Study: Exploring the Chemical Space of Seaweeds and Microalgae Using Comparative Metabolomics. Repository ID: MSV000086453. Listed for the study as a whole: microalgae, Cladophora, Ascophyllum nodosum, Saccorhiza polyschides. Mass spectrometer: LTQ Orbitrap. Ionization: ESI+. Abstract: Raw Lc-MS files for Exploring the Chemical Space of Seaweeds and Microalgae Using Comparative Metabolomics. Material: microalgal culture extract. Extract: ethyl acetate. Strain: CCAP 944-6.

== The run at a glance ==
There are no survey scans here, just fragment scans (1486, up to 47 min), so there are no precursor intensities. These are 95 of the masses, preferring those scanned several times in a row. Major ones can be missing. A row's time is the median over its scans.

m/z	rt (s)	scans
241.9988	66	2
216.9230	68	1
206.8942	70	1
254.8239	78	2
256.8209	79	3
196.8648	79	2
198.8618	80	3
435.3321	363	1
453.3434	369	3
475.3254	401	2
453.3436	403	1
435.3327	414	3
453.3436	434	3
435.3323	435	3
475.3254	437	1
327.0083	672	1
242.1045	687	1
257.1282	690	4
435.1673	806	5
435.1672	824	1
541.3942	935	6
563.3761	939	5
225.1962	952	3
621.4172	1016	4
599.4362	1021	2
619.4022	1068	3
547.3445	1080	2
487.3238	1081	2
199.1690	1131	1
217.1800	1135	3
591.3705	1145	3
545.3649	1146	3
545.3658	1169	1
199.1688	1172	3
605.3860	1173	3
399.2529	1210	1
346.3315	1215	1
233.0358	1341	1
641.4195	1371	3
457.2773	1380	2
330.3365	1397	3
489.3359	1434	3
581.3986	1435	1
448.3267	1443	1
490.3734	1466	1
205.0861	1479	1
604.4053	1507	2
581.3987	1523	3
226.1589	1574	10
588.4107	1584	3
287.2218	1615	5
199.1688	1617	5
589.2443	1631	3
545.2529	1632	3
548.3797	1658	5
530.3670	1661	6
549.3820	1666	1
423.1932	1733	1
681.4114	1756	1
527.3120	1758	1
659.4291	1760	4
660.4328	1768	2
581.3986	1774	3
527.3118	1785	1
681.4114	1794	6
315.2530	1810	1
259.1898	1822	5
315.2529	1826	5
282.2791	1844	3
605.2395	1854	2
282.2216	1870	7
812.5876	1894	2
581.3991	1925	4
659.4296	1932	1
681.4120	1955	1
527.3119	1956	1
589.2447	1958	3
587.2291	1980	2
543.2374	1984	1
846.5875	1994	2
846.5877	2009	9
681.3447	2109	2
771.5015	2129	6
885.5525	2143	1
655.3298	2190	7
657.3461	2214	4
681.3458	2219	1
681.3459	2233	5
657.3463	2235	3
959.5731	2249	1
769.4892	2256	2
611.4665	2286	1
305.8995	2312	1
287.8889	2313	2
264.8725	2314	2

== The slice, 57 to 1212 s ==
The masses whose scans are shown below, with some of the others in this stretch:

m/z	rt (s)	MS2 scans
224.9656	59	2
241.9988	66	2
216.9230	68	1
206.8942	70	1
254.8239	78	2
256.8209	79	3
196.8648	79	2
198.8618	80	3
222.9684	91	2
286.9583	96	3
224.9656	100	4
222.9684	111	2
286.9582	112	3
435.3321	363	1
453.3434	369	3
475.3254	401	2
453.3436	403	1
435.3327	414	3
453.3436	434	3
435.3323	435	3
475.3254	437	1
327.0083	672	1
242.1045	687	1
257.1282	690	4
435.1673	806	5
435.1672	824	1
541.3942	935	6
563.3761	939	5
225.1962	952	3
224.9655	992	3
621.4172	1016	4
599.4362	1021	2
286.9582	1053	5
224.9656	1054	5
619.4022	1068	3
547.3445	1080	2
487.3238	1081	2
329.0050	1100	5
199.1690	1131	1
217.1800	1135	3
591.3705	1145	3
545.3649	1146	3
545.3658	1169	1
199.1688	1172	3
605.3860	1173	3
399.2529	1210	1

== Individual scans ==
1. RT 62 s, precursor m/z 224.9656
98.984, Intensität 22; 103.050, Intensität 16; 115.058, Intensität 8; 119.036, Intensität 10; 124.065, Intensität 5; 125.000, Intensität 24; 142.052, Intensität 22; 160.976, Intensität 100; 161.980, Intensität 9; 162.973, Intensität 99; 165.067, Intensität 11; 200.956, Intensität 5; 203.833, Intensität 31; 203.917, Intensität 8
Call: Likely inorganic or metal-containing ion. Confidence 0.80.

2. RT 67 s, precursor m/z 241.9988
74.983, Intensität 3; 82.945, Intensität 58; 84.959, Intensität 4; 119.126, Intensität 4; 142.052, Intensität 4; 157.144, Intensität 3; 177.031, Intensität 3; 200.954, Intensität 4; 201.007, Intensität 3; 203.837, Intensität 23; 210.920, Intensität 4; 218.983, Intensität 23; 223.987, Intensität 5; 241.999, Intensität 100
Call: Likely inorganic or metal-containing ion. Confidence 0.65.

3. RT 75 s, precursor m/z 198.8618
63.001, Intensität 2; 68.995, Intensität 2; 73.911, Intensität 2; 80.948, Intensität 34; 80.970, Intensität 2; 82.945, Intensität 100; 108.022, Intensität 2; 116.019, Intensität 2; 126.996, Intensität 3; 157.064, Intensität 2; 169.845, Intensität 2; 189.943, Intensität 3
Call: Likely inorganic or metal-containing ion. Confidence 0.65.

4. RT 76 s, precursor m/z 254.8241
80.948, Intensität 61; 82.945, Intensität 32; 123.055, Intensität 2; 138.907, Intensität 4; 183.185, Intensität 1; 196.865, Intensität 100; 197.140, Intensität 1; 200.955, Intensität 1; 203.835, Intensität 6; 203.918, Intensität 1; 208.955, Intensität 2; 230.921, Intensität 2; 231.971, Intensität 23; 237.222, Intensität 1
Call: Likely inorganic or metal-containing ion. Confidence 0.80.

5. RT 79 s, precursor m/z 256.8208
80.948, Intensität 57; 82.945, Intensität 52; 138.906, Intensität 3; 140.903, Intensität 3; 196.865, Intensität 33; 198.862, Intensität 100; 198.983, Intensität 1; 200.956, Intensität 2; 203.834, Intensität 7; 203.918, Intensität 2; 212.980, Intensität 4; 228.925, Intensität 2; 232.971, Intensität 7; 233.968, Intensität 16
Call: Likely inorganic or metal-containing ion. Confidence 0.80.

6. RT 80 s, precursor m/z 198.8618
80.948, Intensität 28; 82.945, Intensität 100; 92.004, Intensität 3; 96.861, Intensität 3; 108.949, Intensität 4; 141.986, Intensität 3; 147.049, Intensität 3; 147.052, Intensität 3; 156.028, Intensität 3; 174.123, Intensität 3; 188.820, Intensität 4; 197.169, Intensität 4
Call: Likely inorganic or metal-containing ion. Confidence 0.65.

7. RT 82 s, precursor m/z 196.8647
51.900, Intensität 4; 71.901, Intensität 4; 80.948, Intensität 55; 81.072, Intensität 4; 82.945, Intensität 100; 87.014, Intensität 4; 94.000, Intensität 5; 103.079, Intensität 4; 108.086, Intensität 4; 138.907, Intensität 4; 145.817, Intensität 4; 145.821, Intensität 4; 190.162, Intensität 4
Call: Likely inorganic or metal-containing ion. Confidence 0.65.

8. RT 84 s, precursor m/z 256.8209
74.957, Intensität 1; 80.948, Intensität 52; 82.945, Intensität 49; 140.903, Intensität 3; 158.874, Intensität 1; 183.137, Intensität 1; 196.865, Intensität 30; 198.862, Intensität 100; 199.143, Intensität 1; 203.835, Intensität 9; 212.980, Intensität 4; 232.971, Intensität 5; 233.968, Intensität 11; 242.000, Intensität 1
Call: Likely inorganic or metal-containing ion. Confidence 0.80.

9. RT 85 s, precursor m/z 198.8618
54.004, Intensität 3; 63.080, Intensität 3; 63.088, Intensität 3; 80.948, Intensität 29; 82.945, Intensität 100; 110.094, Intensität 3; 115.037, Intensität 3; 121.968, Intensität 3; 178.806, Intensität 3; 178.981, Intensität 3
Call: Likely inorganic or metal-containing ion. Confidence 0.65.

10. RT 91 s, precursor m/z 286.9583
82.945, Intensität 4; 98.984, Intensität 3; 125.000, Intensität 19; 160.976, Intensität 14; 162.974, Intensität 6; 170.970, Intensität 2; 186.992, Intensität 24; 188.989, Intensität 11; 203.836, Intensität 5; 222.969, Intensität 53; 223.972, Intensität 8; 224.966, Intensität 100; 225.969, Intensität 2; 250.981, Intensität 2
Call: Composition C6H13Cl3O4P+; not identified further. What was isolated is the M+2 isotope of that ion.

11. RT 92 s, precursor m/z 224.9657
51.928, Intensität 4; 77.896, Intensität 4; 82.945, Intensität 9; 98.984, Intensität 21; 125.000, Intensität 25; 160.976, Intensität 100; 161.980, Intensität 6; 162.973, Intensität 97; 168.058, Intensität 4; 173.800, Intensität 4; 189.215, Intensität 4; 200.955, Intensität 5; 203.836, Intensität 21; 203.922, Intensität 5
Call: Likely inorganic or metal-containing ion. Confidence 0.80.

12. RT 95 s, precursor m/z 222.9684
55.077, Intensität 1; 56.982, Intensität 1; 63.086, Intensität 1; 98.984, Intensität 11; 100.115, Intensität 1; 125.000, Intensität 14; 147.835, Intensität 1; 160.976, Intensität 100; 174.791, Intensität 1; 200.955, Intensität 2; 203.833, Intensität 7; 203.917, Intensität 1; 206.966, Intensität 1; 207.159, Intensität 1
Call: Tentative composition C4H10Cl2O4P+. Confidence 0.71. Likely class: Organic phosphoric acids and derivatives. Possibly formed in the source.

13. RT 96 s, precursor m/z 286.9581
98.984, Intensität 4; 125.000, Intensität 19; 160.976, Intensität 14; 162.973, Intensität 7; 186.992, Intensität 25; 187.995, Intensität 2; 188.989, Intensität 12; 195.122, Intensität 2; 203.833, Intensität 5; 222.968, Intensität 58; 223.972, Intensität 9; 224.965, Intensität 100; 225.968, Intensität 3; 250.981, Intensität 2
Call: Tentative composition C6H13Cl3O4P+. What was isolated is the M+2 isotope of that ion. Confidence 0.84.

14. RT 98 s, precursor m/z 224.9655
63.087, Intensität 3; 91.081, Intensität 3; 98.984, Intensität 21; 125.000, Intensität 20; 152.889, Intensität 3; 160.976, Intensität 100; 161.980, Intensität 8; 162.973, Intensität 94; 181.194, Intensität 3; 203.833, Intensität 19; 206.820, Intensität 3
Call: Likely inorganic or metal-containing ion. Confidence 0.80.

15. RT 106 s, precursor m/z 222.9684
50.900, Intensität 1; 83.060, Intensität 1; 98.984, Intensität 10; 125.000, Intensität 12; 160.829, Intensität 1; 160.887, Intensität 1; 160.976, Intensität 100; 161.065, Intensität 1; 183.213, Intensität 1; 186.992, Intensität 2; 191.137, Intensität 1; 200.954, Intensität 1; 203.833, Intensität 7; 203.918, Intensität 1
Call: Tentative composition C4H10Cl2O4P+. Possibly formed in the source. Confidence 0.71.

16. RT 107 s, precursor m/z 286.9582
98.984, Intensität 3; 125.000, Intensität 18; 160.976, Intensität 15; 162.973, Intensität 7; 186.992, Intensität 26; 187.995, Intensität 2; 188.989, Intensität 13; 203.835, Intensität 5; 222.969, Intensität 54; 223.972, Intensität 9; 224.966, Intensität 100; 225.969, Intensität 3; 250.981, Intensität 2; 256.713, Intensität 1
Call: Tentative composition C6H13Cl3O4P+. What was isolated is the M+2 isotope of that ion.

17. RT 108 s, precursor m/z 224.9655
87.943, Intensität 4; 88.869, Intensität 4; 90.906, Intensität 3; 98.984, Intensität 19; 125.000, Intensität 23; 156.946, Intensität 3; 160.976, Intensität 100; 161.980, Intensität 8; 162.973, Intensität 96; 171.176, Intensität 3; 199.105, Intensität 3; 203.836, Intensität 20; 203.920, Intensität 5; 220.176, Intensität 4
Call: Likely inorganic or metal-containing ion. Confidence 0.80.

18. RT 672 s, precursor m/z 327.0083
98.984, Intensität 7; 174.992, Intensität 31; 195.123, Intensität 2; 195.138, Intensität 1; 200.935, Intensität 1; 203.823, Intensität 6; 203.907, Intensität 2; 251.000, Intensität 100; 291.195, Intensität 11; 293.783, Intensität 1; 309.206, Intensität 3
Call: Likely formula C9H18Cl3O4P ([M+H]+, ion C9H19Cl3O4P+). Confidence 0.73. Likely class: Organic phosphoric acids and derivatives.

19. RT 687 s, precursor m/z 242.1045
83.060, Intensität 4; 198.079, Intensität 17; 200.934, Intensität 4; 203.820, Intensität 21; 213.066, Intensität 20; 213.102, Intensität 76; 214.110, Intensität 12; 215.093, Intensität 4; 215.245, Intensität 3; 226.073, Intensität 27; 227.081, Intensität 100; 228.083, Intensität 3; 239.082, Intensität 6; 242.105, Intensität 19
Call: Tentative composition C12H12N5O+.

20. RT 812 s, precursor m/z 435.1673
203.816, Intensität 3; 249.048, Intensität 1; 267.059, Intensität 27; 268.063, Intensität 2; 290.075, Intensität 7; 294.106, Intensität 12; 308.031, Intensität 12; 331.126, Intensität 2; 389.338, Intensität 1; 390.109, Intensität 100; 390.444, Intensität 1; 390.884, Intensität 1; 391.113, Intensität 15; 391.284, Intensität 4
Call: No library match. Formula candidates: C18H28N4NaO5S+ 0.08. Precursor loses C2H7N to 390.109.

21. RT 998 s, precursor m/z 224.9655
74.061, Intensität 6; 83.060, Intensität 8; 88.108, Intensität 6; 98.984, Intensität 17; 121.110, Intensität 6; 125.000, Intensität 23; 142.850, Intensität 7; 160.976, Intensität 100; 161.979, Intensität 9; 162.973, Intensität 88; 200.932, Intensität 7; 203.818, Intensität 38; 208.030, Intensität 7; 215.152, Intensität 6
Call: Likely inorganic or metal-containing ion. Confidence 0.80.

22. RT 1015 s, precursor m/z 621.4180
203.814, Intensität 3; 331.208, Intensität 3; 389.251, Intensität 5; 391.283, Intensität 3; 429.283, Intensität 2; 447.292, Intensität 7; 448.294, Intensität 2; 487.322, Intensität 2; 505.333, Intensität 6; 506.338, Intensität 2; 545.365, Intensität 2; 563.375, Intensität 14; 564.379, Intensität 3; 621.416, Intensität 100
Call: [M+Na]+ of C30H62O11, probably PPG (10), CC(O)COC(C)COC(C)COC(C)COC(C)COC(C)COC(C)COC(C)COC(C)COC(C)CO. Confidence 0.73.
Assigned peaks:
621.416 C30H62NaO11+ (precursor)
563.375 C27H56NaO10+
545.365 C27H54NaO9+
505.333 C24H50NaO9+
447.292 C21H44NaO8+
429.283 C21H42NaO7+
389.251 C18H38NaO7+
331.208 C15H32NaO6+
Chance of each structure for C30H62O11 [M+Na]+:
PPG (10), CC(O)COC(C)COC(C)COC(C)COC(C)COC(C)COC(C)COC(C)COC(C)COC(C)CO, p=0.73
CC(O)COC(C)COC(C)COC(C)COC(C)COCC(C)OCC(C)OCC(C)OCC(C)OCC(C)O, p=0.05
something else, p=0.22

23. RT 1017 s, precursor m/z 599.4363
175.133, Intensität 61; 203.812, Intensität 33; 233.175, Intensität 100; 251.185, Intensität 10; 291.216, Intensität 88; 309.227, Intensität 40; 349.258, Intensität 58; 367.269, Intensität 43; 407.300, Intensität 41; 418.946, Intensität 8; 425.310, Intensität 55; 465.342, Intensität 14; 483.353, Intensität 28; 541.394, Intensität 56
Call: [M+H]+ of C30H62O11; best candidate, uncertain: PPG (10), CC(O)COC(C)COC(C)COC(C)COC(C)COC(C)COC(C)COC(C)COC(C)COC(C)CO. Confidence 0.67. Likely class: Organooxygen compounds.
Assigned peaks:
541.394 C27H57O10+
483.353 C24H51O9+
465.342 C24H49O8+
425.310 C21H45O8+
407.300 C21H43O7+
367.269 C18H39O7+
349.258 C18H37O6+
309.227 C15H33O6+
291.216 C15H31O5+
251.185 C12H27O5+
233.175 C12H25O4+
175.133 C9H19O3+
Chance of each structure for C30H62O11 [M+H]+:
PPG (10), CC(O)COC(C)COC(C)COC(C)COC(C)COC(C)COC(C)COC(C)COC(C)COC(C)CO, p=0.67
something else, p=0.33

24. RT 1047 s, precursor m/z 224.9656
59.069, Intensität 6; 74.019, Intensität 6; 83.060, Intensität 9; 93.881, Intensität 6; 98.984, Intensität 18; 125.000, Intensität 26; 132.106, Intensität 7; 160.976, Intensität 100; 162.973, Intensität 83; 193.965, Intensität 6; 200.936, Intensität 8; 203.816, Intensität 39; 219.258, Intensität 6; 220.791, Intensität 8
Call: Likely inorganic or metal-containing ion. Confidence 0.80.

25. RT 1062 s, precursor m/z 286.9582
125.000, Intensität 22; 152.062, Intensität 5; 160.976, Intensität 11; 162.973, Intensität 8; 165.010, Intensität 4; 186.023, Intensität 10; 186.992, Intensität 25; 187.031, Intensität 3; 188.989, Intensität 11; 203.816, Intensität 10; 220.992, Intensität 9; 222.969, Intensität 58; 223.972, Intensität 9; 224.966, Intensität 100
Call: Tentative composition C6H13Cl3O4P+. What was isolated is the M+2 isotope of that ion.

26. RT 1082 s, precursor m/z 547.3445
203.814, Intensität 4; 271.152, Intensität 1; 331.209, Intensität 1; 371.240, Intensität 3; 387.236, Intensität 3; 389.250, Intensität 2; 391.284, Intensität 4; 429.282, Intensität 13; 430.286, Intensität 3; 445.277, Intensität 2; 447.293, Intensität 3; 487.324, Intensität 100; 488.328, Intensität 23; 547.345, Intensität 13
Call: Tentative composition C26H52NaO10+. Confidence 0.65.
Assigned peaks:
547.345 C26H52NaO10+ (precursor)
487.324 C24H48NaO8+
429.282 C21H42NaO7+
Chance of each structure for C26H52O10 [M+Na]+:
CC(=O)OC(C)COC(C)COC(C)COC(C)COC(C)COC(C)COC(C)COC(C)CO (in silico), p=0.13
CC(=O)OCC(C)OCC(C)OCC(C)OCC(C)OCC(C)OCC(C)OCC(C)OCC(C)O (in silico), p=0.03
something else, p=0.84

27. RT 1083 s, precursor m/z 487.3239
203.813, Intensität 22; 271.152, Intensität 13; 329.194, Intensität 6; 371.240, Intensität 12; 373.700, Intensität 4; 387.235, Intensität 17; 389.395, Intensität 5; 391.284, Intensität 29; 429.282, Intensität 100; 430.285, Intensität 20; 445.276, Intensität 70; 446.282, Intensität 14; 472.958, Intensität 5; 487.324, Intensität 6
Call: Tentative composition C24H48NaO8+. Confidence 0.50.
Assigned peaks:
487.324 C24H48NaO8+ (precursor)
445.276 C21H42NaO8+
429.282 C21H42NaO7+
391.284 C24H39O4+
387.235 C18H36NaO7+
371.240 C18H36NaO6+
329.194 C15H30NaO6+
271.152 C12H24NaO5+
Chance of each structure for C24H48O8 [M+Na]+:
C=CCOCC(C)OCC(C)OCC(C)OCC(C)OCC(C)OCC(C)OCC(C)O (in silico), p=0.08
C=CCOC(C)COC(C)COC(C)COC(C)COC(C)COC(C)COC(C)CO (in silico), p=0.04
something else, p=0.88

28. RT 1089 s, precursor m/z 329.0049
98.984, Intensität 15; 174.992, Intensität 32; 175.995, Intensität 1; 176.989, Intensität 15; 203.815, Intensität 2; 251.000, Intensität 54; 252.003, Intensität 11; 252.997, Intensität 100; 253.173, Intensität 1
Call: Tentative composition C9H19Cl3O4P+. What was isolated is the M+2 isotope of that ion.

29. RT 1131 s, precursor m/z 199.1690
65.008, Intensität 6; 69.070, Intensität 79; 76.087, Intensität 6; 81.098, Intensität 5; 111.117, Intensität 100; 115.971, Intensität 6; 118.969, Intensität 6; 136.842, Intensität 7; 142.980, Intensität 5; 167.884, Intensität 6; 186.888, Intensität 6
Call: Composition C12H23O2+; not identified further. A better scan would help confirm this. Confidence 0.98.
Assigned peaks:
111.117 C8H15+
69.070 C5H9+
Chance of each structure for C12H24O3 [M+H-H2O]+:
CC(C)C(=O)OCC(C)(C)C(O)C(C)C, p=0.15
something else, p=0.85

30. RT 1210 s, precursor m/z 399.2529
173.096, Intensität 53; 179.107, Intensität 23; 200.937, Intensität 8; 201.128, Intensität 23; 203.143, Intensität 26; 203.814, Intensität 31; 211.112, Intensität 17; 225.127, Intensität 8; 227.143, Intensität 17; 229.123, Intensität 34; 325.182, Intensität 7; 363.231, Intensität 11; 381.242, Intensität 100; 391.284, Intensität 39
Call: Likely formula C25H34O4 ([M+H]+, ion C25H35O4+). Confidence 0.88.
Assigned peaks:
381.242 C25H33O3+
363.231 C25H31O2+
229.123 C15H17O2+
227.143 C16H19O+
225.127 C16H17O+
211.112 C15H15O+
203.143 C14H19O+
201.128 C14H17O+
179.107 C11H15O2+
173.096 C12H13O+
Chance of each structure for C25H34O4 [M+H]+:
CC(C=O)=CC=CC=C(C)C=CC=C(C)C(O)=CC(=O)C1(C)CC(O)CC1(C)C, p=0.18
Apo-12a(2)-fucoxanthinal, CC(C=O)=CC=CC=C(C)C=CC=C(C)C(=O)CC12OC1(C)CC(O)CC2(C)C, p=0.14
something else, p=0.68

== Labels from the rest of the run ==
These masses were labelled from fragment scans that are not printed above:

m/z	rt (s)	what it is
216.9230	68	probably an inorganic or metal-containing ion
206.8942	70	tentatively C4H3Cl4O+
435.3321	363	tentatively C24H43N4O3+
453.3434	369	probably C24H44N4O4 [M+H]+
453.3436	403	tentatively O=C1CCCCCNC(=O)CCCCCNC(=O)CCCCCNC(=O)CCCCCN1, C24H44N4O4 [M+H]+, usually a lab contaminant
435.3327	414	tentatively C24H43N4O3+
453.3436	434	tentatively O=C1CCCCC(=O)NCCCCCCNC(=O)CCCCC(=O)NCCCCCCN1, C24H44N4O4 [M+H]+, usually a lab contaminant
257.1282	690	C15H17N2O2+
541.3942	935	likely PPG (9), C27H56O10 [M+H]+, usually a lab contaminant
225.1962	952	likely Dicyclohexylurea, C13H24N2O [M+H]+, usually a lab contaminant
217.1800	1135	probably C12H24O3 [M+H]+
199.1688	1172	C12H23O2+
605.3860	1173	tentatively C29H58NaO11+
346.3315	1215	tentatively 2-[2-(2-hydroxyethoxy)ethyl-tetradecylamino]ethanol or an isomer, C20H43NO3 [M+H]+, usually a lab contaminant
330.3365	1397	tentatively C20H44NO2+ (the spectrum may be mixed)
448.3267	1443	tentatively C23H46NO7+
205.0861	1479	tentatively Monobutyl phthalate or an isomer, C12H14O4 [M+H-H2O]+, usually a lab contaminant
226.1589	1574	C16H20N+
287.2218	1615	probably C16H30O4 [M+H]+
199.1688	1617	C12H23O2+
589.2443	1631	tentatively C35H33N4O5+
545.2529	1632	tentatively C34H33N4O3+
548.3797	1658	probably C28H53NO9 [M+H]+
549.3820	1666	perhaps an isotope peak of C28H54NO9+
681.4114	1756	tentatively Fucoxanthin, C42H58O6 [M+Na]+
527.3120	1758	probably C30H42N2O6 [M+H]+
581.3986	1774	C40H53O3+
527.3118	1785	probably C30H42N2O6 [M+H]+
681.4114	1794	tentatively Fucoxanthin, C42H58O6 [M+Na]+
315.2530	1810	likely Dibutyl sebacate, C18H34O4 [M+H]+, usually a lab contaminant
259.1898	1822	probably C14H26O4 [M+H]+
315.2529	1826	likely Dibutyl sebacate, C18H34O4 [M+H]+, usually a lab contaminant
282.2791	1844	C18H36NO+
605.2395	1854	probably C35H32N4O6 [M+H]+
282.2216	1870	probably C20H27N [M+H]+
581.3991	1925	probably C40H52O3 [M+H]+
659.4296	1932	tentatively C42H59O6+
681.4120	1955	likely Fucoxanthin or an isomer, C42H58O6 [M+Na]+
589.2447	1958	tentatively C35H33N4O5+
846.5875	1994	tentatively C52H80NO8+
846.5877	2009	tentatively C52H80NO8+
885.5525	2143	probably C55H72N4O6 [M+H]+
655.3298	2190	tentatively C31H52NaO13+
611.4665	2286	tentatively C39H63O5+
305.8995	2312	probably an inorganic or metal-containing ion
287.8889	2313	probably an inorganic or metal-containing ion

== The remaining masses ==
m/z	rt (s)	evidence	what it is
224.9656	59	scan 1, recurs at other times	probably an inorganic or metal-containing ion (perhaps background, or a peak's tail)
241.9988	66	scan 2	probably an inorganic or metal-containing ion
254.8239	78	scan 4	probably an inorganic or metal-containing ion
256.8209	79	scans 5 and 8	probably an inorganic or metal-containing ion
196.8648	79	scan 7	probably an inorganic or metal-containing ion
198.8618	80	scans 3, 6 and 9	probably an inorganic or metal-containing ion
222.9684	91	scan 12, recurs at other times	tentatively C4H10Cl2O4P+ (perhaps background, or a peak's tail)
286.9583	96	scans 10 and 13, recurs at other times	perhaps an isotope peak of C6H13Cl3O4P+ (perhaps background, or a peak's tail)
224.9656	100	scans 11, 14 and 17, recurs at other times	probably an inorganic or metal-containing ion (perhaps background, or a peak's tail)
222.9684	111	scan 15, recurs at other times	tentatively C4H10Cl2O4P+ (perhaps background, or a peak's tail)
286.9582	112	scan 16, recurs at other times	perhaps an isotope peak of C6H13Cl3O4P+ (perhaps background, or a peak's tail)
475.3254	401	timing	probably [M+Na]+ of the molecule that gives 453.3436 (tentatively O=C1CCCCCNC(=O)CCCCCNC(=O)CCCCCNC(=O)CCCCCN1), usually a lab contaminant
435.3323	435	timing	probably [M+H-H2O]+ of the molecule that gives 453.3436 (tentatively O=C1CCCCC(=O)NCCCCCCNC(=O)CCCCC(=O)NCCCCCCN1), usually a lab contaminant
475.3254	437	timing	probably [M+Na]+ of the molecule that gives 453.3436 (tentatively O=C1CCCCC(=O)NCCCCCCNC(=O)CCCCC(=O)NCCCCCCN1), usually a lab contaminant
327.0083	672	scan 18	probably C9H18Cl3O4P [M+H]+
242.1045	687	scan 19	tentatively C12H12N5O+
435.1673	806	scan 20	no label
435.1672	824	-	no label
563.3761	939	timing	probably [M+Na]+ of the molecule that gives 541.3942 (likely PPG (9)), usually a lab contaminant
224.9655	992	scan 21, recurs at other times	probably an inorganic or metal-containing ion (perhaps background, or a peak's tail)
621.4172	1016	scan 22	likely PPG (10), C30H62O11 [M+Na]+, usually a lab contaminant
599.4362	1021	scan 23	tentatively PPG (10), C30H62O11 [M+H]+, usually a lab contaminant
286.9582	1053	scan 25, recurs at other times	perhaps an isotope peak of C6H13Cl3O4P+ (perhaps background, or a peak's tail)
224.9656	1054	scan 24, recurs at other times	probably an inorganic or metal-containing ion (perhaps background, or a peak's tail)
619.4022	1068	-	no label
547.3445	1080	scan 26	tentatively C26H52NaO10+
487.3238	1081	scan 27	tentatively C24H48NaO8+
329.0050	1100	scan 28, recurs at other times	perhaps an isotope peak of C9H19Cl3O4P+ (perhaps background, or a peak's tail)
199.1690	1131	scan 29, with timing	probably [M+H-H2O]+ of the molecule that gives 217.1800 (C12H24O3)
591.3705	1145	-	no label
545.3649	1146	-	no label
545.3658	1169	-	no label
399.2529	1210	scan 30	probably C25H34O4 [M+H]+
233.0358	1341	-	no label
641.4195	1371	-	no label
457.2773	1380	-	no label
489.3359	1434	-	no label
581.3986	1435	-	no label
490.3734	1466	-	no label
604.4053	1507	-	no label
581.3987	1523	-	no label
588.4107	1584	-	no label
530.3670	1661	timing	probably [M+H-H2O]+ of the molecule that gives 548.3797 (C28H53NO9)
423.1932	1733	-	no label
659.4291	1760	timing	probably [M+H]+ of the molecule that gives 681.4114 (tentatively Fucoxanthin)
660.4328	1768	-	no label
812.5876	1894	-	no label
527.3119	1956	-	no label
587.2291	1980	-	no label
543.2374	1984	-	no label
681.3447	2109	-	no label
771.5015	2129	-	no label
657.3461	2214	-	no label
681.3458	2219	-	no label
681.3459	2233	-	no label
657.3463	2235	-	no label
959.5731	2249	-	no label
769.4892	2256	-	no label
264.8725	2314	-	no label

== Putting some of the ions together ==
- At 403 s, 2 masses probably come from one molecule, tentatively O=C1CCCCCNC(=O)CCCCCNC(=O)CCCCCNC(=O)CCCCCN1 (C24H44N4O4), usually a lab contaminant: 453.3436 [M+H]+ and 475.3254 [M+Na]+.
- At 434 s, 3 masses probably come from one molecule, tentatively O=C1CCCCC(=O)NCCCCCCNC(=O)CCCCC(=O)NCCCCCCN1 (C24H44N4O4), usually a lab contaminant: 453.3436 [M+H]+, 475.3254 [M+Na]+ and 435.3323 [M+H-H2O]+.
- At 935 s, 2 masses probably come from one molecule, likely PPG (9) (C27H56O10), usually a lab contaminant: 541.3942 [M+H]+ and 563.3761 [M+Na]+.
- At 1135 s, 2 masses probably come from one molecule, C12H24O3: 217.1800 [M+H]+ and 199.1690 [M+H-H2O]+.
- At 1658 s, 2 masses probably come from one molecule, C28H53NO9: 548.3797 [M+H]+ and 530.3670 [M+H-H2O]+.
- At 1756 s, 2 masses probably come from one molecule, tentatively Fucoxanthin (C42H58O6): 681.4114 [M+Na]+ and 659.4291 [M+H]+.